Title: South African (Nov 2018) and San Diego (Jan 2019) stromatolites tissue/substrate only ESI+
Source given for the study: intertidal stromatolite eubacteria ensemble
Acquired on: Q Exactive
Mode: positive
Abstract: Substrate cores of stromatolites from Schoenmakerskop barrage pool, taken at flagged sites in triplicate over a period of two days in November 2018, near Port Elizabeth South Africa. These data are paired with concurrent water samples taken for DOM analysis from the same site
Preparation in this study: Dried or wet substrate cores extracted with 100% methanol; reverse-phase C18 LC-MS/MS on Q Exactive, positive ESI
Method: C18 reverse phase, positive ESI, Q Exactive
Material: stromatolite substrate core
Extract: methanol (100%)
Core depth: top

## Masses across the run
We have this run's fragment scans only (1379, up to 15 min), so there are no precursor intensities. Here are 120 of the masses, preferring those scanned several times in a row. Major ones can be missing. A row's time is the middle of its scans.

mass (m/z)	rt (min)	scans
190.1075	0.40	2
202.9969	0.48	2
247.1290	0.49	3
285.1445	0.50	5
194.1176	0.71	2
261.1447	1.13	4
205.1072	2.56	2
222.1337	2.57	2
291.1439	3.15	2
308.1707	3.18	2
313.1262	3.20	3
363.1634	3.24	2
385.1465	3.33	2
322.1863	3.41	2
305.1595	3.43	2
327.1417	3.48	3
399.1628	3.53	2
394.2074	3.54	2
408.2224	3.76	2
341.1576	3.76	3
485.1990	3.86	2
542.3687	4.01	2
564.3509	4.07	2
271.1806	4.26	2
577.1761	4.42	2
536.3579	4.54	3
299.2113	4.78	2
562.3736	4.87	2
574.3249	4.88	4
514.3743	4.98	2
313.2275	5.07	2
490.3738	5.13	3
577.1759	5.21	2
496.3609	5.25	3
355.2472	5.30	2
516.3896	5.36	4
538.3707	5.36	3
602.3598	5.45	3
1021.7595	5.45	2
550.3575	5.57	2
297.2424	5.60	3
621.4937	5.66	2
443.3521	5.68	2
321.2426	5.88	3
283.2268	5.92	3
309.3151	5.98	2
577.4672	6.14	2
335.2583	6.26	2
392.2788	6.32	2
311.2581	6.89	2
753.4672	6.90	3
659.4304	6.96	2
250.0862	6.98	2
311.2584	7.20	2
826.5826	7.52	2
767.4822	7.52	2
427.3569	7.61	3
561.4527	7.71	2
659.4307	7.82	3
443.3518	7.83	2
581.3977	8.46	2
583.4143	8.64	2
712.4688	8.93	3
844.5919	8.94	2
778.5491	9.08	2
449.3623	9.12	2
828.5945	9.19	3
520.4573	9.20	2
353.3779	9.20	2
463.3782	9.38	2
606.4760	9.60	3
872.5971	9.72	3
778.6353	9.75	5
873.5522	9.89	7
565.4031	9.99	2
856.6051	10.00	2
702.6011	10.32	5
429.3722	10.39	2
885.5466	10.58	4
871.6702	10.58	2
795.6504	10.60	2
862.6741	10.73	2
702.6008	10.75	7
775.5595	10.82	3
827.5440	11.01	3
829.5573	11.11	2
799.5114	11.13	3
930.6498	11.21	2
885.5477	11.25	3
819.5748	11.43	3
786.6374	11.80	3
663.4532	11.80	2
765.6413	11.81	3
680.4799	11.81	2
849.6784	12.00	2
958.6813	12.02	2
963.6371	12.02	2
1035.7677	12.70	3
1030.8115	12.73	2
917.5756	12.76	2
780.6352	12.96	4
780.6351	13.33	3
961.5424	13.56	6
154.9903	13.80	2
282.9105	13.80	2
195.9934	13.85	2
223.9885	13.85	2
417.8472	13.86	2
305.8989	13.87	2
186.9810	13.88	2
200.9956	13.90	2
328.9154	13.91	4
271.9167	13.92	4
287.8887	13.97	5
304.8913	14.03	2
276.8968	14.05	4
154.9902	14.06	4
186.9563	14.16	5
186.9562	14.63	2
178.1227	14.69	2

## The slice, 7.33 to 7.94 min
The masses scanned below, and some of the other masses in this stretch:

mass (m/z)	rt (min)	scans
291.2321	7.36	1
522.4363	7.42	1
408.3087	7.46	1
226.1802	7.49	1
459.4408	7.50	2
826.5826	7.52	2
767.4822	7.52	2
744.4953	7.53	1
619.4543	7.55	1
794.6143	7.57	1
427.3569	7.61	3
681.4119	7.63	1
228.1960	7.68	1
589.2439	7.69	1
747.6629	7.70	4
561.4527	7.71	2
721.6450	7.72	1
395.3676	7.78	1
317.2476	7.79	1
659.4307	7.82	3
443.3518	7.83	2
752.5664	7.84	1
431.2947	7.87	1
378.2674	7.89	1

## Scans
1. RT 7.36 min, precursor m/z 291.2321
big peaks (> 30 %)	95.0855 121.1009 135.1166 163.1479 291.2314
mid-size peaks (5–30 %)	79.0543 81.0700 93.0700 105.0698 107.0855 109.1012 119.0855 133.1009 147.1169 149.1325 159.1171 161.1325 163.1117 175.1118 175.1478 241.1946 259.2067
The ion is C19H31O2+. Estimated probability 1.00.
Peak formulas, by exact mass:
79.0543: C6H7+
81.0700: C6H9+
93.0700: C7H9+
95.0855: C7H11+
105.0698: C8H9+
107.0855: C8H11+
109.1012: C8H13+
119.0855: C9H11+
121.1009: C9H13+
133.1009: C10H13+
135.1166: C10H15+
147.1169: C11H15+
149.1325: C11H17+
159.1171: C12H15+
161.1325: C12H17+
163.1117: C11H15O+
163.1479: C12H19+
175.1118: C12H15O+
175.1478: C13H19+
241.1946: C18H25+
259.2067: C18H27O+ (loss of CH4O)
291.2314: C19H31O2+ precursor

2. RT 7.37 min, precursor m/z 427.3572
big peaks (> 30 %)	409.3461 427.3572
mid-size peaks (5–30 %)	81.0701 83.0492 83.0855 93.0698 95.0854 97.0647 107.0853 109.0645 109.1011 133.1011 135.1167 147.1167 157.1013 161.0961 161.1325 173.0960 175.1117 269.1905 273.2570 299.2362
Ion C29H47O2+, likely [M+H]+ of C29H46O2; structure open. Estimated probability 0.84.
Chance of each structure for C29H46O2 [M+H]+:
6-Hydroxystigmasta-4,22-dien-3-one, CCC(C=CC(C)C1CCC2C3CC(O)C4=CC(=O)CCC4(C)C3CCC12C)C(C)C, p=6%
CCC(C=CC(C)C1CCC2C3CC(=O)C4(O)CC=CCC4(C)C3CCC12C)C(C)C, p=5%
none of these, p=89%
Peak formulas, by exact mass:
81.0701: C6H9+
83.0492: C5H7O+
83.0855: C6H11+
93.0698: C7H9+
95.0854: C7H11+
97.0647: C6H9O+
107.0853: C8H11+
109.0645: C7H9O+
109.1011: C8H13+
133.1011: C10H13+
135.1167: C10H15+
147.1167: C11H15+
157.1013: C12H13+
161.0961: C11H13O+
161.1325: C12H17+
173.0960: C12H13O+
175.1117: C12H15O+
269.1905: C19H25O+
273.2570: C20H33+
299.2362: C21H31O+
409.3461: C29H45O+ (loss of H2O)
427.3572: C29H47O2+ precursor

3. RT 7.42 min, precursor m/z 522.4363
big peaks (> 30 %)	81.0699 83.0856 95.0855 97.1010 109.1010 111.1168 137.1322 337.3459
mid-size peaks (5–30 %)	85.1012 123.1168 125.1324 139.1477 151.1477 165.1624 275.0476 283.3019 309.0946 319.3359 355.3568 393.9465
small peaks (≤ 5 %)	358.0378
Best ion formula, uncertain: C28H60NO7+. The call may need more than this one scan. Estimated probability 0.54.
Peak formulas, by exact mass:
81.0699: C6H9+
83.0856: C6H11+
85.1012: C6H13+
95.0855: C7H11+
97.1010: C7H13+
109.1010: C8H13+
111.1168: C8H15+
123.1168: C9H15+
125.1324: C9H17+
137.1322: C10H17+
139.1477: C10H19+
151.1477: C11H19+
355.3568: C23H47O2+

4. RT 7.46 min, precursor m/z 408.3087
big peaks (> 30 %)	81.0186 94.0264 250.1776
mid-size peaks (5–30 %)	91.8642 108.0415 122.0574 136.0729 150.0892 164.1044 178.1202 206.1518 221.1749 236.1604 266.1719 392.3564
Ranked ion formulas (unconfirmed): C22H43NNaO4+ 0.09.

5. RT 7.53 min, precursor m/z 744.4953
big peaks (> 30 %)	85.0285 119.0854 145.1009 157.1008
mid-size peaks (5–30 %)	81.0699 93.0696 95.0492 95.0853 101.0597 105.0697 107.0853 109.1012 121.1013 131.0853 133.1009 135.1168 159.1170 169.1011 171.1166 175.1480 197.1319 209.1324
Low-mass fragments fit 171.1166 C13H15+, 169.1011 C13H13+, 159.1170 C12H15+, 157.1008 C12H13+, 145.1009 C11H13+, 135.1168 C10H15+, 133.1009 C10H13+, 131.0853 C10H11+, 121.1013 C9H13+, 119.0854 C9H11+, 109.1012 C8H13+, 107.0853 C8H11+, 105.0697 C8H9+, 101.0597 C5H9O2+, 95.0853 C7H11+, 95.0492 C6H7O+, 93.0696 C7H9+, 85.0285 C4H5O2+, 81.0699 C6H9+. Ranked ion formulas (unconfirmed): C43H71NO7P+ 0.34.

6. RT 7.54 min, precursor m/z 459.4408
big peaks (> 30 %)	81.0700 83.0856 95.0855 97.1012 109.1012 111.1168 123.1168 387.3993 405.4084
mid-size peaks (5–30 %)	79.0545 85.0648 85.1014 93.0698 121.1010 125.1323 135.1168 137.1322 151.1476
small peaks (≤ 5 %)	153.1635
Tentatively octacosane-1,3,25,27-tetrol, CC(O)CC(O)CCCCCCCCCCCCCCCCCCCCCC(O)CCO or a related isomer (C28H58O4, [M+H]+). Estimated probability 0.51.
Chance of each structure for C28H58O4 [M+H]+:
octacosane-1,3,25,27-tetrol, CC(O)CC(O)CCCCCCCCCCCCCCCCCCCCCC(O)CCO, p=29%
OCCCC(O)CCCCCCCCCCCCCCCCCCCCCC(O)CCO (in silico), p=3%
none of these, p=68%
Peak formulas, by exact mass:
79.0545: C6H7+
81.0700: C6H9+
83.0856: C6H11+
85.0648: C5H9O+
85.1014: C6H13+
93.0698: C7H9+
95.0855: C7H11+
97.1012: C7H13+
109.1012: C8H13+
111.1168: C8H15+
121.1010: C9H13+
123.1168: C9H15+
125.1323: C9H17+
135.1168: C10H15+
137.1322: C10H17+
151.1476: C11H19+
153.1635: C11H21+
387.3993: C28H51+
405.4084: C28H53O+ (loss of 3 H2O)

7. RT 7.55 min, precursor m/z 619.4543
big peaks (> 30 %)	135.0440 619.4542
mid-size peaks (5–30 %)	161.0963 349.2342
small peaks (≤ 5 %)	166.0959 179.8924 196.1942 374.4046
Ranked ion formulas (unconfirmed): C35H64NaO7+ 0.22.

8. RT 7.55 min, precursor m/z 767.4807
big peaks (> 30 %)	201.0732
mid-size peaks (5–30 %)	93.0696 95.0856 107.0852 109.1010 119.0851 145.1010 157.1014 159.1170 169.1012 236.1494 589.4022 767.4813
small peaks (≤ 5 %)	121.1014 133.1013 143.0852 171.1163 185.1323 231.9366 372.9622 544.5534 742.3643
Ion C47H68NaO7+, likely [M+Na]+ of C47H68O7; structure open. Estimated probability 0.91.
Peak formulas, by exact mass:
93.0696: C7H9+
95.0856: C7H11+
107.0852: C8H11+
109.1010: C8H13+
119.0851: C9H11+
133.1013: C10H13+
145.1010: C11H13+
157.1014: C12H13+
159.1170: C12H15+
169.1012: C13H13+
201.0732: C7H14NaO5+
589.4022: C40H54NaO2+
767.4813: C47H68NaO7+ precursor

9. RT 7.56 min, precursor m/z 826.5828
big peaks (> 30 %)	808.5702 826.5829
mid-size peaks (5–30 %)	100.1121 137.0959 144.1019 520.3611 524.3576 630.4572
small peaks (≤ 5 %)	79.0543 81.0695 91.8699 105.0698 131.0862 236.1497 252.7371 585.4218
Losses from the precursor: H2O to 808.5702. Low-mass fragments fit 144.1019 C7H14NO2+, 100.1121 C6H14N+.

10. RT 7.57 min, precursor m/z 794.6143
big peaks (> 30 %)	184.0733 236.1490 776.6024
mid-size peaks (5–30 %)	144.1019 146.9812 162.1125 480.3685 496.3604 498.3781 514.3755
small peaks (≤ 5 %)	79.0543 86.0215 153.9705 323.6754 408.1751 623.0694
Losses from the precursor: H2O to 776.6024. Low-mass fragments fit 162.1125 C7H16NO3+, 144.1019 C7H14NO2+.

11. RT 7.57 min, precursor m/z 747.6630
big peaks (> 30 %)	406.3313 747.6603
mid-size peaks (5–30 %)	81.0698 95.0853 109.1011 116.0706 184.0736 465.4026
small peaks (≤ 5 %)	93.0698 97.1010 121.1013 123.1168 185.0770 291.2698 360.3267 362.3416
Low-mass fragments fit 121.1013 C9H13+, 116.0706 C5H10NO2+, 109.1011 C8H13+, 97.1010 C7H13+, 95.0853 C7H11+, 81.0698 C6H9+. Ranked ion formulas (unconfirmed): C46H87N2O5+ 0.17.

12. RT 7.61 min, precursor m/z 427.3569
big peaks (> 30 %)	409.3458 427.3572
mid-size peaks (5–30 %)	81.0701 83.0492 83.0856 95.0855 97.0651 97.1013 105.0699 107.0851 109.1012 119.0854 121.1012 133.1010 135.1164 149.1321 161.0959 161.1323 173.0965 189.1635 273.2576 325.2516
The ion is C29H47O2+. Estimated probability 1.00. Class: Steroids and steroid derivatives.
Peak formulas, by exact mass:
81.0701: C6H9+
83.0492: C5H7O+
83.0856: C6H11+
95.0855: C7H11+
97.0651: C6H9O+
97.1013: C7H13+
105.0699: C8H9+
107.0851: C8H11+
109.1012: C8H13+
119.0854: C9H11+
121.1012: C9H13+
133.1010: C10H13+
135.1164: C10H15+
149.1321: C11H17+
161.0959: C11H13O+
161.1323: C12H17+
173.0965: C12H13O+
189.1635: C14H21+
273.2576: C20H33+
325.2516: C23H33O+
409.3458: C29H45O+ (loss of H2O)
427.3572: C29H47O2+ precursor

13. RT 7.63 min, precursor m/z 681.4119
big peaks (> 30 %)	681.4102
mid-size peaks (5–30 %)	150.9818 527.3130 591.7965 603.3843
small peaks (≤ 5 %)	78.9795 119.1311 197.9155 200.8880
Tentatively Fucoxanthin, CC(=O)OC1CC(C)(C)C(=C=CC(C)=CC=CC(C)=CC=CC=C(C)C=CC=C(C)C(=O)CC23OC2(C)CC(O)CC3(C)C)C(C)(O)C1 (C42H58O6, [M+Na]+). Estimated probability 0.61.
Chance of each structure for C42H58O6 [M+Na]+:
Fucoxanthin, CC(=O)OC1CC(C)(C)C(=C=CC(C)=CC=CC(C)=CC=CC=C(C)C=CC=C(C)C(=O)CC23OC2(C)CC(O)CC3(C)C)C(C)(O)C1, p=61%
none of these, p=39%
Peak formulas, by exact mass:
78.9795: C2NaO2+
603.3843: C42H51O3+
681.4102: C42H58NaO6+ precursor

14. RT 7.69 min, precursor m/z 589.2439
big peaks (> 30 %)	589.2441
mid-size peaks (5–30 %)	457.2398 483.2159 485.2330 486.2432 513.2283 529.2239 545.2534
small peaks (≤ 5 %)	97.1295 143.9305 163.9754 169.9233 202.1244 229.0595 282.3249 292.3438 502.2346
Losses from the precursor: CO2 to 545.2534, C2H4O2 to 529.2239.

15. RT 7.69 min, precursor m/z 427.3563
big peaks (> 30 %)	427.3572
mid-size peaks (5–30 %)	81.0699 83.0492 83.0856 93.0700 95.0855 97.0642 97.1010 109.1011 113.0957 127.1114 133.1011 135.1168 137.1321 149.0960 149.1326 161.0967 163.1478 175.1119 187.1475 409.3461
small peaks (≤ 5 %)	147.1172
The ion is C29H47O2+. Estimated probability 0.99. Class: Steroids and steroid derivatives.
Peak formulas, by exact mass:
81.0699: C6H9+
83.0492: C5H7O+
83.0856: C6H11+
93.0700: C7H9+
95.0855: C7H11+
97.0642: C6H9O+
97.1010: C7H13+
109.1011: C8H13+
113.0957: C7H13O+
127.1114: C8H15O+
133.1011: C10H13+
135.1168: C10H15+
137.1321: C10H17+
147.1172: C11H15+
149.0960: C10H13O+
149.1326: C11H17+
161.0967: C11H13O+
163.1478: C12H19+
175.1119: C12H15O+
187.1475: C14H19+
409.3461: C29H45O+ (loss of H2O)
427.3572: C29H47O2+ precursor

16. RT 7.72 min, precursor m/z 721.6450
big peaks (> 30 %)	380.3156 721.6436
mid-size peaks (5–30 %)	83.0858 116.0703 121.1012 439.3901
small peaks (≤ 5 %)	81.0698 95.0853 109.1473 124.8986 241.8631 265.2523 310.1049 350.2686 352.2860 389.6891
Low-mass fragments fit 121.1012 C9H13+, 116.0703 C5H10NO2+, 95.0853 C7H11+, 83.0858 C6H11+, 81.0698 C6H9+. Ranked ion formulas (unconfirmed): C44H85N2O5+ 0.45.

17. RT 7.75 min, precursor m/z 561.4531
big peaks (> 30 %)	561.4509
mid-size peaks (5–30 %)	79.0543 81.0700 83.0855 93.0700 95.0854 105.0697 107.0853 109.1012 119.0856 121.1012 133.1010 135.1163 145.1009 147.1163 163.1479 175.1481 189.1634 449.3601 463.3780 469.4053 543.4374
Low-mass fragments fit 163.1479 C12H19+, 147.1163 C11H15+, 145.1009 C11H13+, 135.1163 C10H15+, 133.1010 C10H13+, 121.1012 C9H13+, 119.0856 C9H11+, 109.1012 C8H13+, 107.0853 C8H11+, 105.0697 C8H9+, 95.0854 C7H11+, 93.0700 C7H9+, 83.0855 C6H11+, 81.0700 C6H9+, 79.0543 C6H7+.

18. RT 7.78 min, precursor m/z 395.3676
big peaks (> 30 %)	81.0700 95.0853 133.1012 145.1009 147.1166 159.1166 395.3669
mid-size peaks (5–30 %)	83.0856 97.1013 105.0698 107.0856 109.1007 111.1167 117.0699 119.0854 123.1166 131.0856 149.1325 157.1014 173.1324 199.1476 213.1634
Best ion formula, uncertain: C29H47+. Estimated probability 0.88.
Chance of each structure:
Ikshusterol, CCC(CCC(C)C1CCC2C3C(O)C=C4CC(O)CCC4(C)C3CCC12C)C(C)C as [M+H-2H2O]+, p=19%
Stigmast-4-ene-3,6-diol, CCC(CCC(C)C1CCC2C3CC(O)C4=CC(O)CCC4(C)C3CCC12C)C(C)C as [M+H-2H2O]+, p=4%
CCC(CCC(C)C1CCC2C3C=CC4=CC=CCC4(C)C3CCC12C)C(C)C as [M+H]+, p=4%
none of these, p=73%
Peak formulas, by exact mass:
81.0700: C6H9+
83.0856: C6H11+
95.0853: C7H11+
97.1013: C7H13+
105.0698: C8H9+
107.0856: C8H11+
109.1007: C8H13+
111.1167: C8H15+
117.0699: C9H9+
119.0854: C9H11+
123.1166: C9H15+
131.0856: C10H11+
133.1012: C10H13+
145.1009: C11H13+
147.1166: C11H15+
149.1325: C11H17+
157.1014: C12H13+
159.1166: C12H15+
173.1324: C13H17+
199.1476: C15H19+
213.1634: C16H21+
395.3669: C29H47+ precursor

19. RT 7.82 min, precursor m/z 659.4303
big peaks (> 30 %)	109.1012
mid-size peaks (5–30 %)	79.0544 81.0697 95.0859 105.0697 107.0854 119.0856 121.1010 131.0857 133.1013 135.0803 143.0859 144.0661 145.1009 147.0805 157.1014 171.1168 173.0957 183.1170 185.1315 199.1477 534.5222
Formula C42H58O6, ion [M+H]+. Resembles Fucoxanthin (CC(=O)OC1CC(C)(C)C(=C=CC(C)=CC=CC(C)=CC=CC=C(C)C=CC=C(C)C(=O)CC23OC2(C)CC(O)CC3(C)C)C(C)(O)C1) but not peak for peak; possibly an isomer.
Peak formulas, by exact mass:
81.0697: C6H9+
95.0859: C7H11+
105.0697: C8H9+
107.0854: C8H11+
109.1012: C8H13+
119.0856: C9H11+
121.1010: C9H13+
131.0857: C10H11+
133.1013: C10H13+
135.0803: C9H11O+
143.0859: C11H11+
145.1009: C11H13+
147.0805: C10H11O+
157.1014: C12H13+
171.1168: C13H15+
173.0957: C12H13O+
183.1170: C14H15+
185.1315: C14H17+

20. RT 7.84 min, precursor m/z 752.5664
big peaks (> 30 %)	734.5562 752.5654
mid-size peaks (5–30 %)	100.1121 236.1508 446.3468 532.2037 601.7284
Losses from the precursor: H2O to 734.5562. Low-mass fragments fit 100.1121 C6H14N+.

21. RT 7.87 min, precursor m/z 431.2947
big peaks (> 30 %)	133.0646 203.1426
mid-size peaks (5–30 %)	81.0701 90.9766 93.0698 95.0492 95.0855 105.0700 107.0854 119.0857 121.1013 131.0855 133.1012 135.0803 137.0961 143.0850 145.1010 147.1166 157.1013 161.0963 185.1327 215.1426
Ion C30H39O2+, likely [M+H]+ of C30H38O2; structure open. Estimated probability 0.79.
Chance of each structure for C30H38O2 [M+H]+:
CC(C=O)=CC=CC(C)=CC=CC=C(C)C=CC=C(C)C=CC1=C(C)C(=O)CCC1(C)C (in silico), p=14%
none of these, p=86%
Peak formulas, by exact mass:
81.0701: C6H9+
93.0698: C7H9+
95.0492: C6H7O+
95.0855: C7H11+
105.0700: C8H9+
107.0854: C8H11+
119.0857: C9H11+
121.1013: C9H13+
131.0855: C10H11+
133.0646: C9H9O+
133.1012: C10H13+
135.0803: C9H11O+
137.0961: C9H13O+
143.0850: C11H11+
145.1010: C11H13+
147.1166: C11H15+
157.1013: C12H13+
161.0963: C11H13O+
185.1327: C14H17+
203.1426: C14H19O+
215.1426: C15H19O+

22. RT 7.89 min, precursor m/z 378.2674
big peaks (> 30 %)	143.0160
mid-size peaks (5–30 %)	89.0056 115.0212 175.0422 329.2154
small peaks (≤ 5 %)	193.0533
Likely methyl 3-(3-dodecoxy-3-oxopropyl)sulfanylpropanoate, CCCCCCCCCCCCOC(=O)CCSCCC(=O)OC or a close isomer (C19H36O4S, [M+NH4]+). Estimated probability 0.72.
Peak formulas, by exact mass:
89.0056: C3H5OS+
115.0212: C5H7OS+
143.0160: C6H7O2S+
175.0422: C7H11O3S+
193.0533: C7H13O4S+
329.2154: C18H33O3S+

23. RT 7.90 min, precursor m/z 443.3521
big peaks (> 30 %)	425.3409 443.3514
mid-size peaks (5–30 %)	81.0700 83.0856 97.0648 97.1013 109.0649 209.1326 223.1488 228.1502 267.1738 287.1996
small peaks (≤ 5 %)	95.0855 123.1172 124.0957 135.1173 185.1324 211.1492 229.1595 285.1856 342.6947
The ion is C29H47O3+. Estimated probability 0.99. Class: Steroids and steroid derivatives.
Peak formulas, by exact mass:
81.0700: C6H9+
83.0856: C6H11+
95.0855: C7H11+
97.0648: C6H9O+
97.1013: C7H13+
109.0649: C7H9O+
123.1172: C9H15+
135.1173: C10H15+
185.1324: C14H17+
209.1326: C16H17+
223.1488: C17H19+
228.1502: C16H20O+•
229.1595: C16H21O+
285.1856: C19H25O2+
287.1996: C19H27O2+
425.3409: C29H45O2+ (loss of H2O)
443.3514: C29H47O3+ precursor

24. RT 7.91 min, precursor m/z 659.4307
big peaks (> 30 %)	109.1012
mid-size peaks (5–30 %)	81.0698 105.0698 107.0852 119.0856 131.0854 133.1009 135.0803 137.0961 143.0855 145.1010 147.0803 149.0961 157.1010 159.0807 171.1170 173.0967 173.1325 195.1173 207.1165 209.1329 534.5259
Putatively Fucoxanthin (C42H58O6, [M+H]+): C(=CC(C)=CC=CC(C)=CC=CC=C(C)C=CC=C(C)C(=O)CC12OC1(C)CC(O)CC2(C)C)=C1C(C)(C)CC(OC(C)=O)CC1(C)O.
Peak formulas, by exact mass:
81.0698: C6H9+
105.0698: C8H9+
107.0852: C8H11+
109.1012: C8H13+
119.0856: C9H11+
131.0854: C10H11+
133.1009: C10H13+
135.0803: C9H11O+
137.0961: C9H13O+
143.0855: C11H11+
145.1010: C11H13+
147.0803: C10H11O+
149.0961: C10H13O+
157.1010: C12H13+
159.0807: C11H11O+
171.1170: C13H15+
173.0967: C12H13O+
173.1325: C13H17+
195.1173: C15H15+
207.1165: C16H15+
209.1329: C16H17+

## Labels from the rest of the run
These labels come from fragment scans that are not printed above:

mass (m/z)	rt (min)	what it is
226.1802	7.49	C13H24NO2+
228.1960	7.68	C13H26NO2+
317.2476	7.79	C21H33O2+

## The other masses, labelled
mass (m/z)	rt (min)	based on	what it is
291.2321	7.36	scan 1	C19H31O2+
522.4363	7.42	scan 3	tentatively C28H60NO7+
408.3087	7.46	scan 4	unassigned
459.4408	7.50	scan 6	tentatively octacosane-1,3,25,27-tetrol or an isomer, C28H58O4 [M+H]+
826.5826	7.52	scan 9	unassigned
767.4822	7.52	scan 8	probably C47H68O7 [M+Na]+
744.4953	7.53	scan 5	unassigned
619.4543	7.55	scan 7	unassigned
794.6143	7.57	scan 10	unassigned
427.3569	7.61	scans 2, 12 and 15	probably C29H46O2 [M+H]+
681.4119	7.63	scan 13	tentatively Fucoxanthin, C42H58O6 [M+Na]+
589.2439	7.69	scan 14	unassigned
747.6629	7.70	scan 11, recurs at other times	unassigned (perhaps background, or a peak's tail)
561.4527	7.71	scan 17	unassigned
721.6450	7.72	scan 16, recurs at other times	unassigned (perhaps background, or a peak's tail)
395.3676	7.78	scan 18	tentatively C29H47+
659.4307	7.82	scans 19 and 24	putatively Fucoxanthin, C42H58O6 [M+H]+
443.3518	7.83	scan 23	C29H47O3+
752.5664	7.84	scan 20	unassigned
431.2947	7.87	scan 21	probably C30H38O2 [M+H]+
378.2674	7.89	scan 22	likely methyl 3-(3-dodecoxy-3-oxopropyl)sulfanylpropanoate or an isomer, C19H36O4S [M+NH4]+, usually a lab contaminant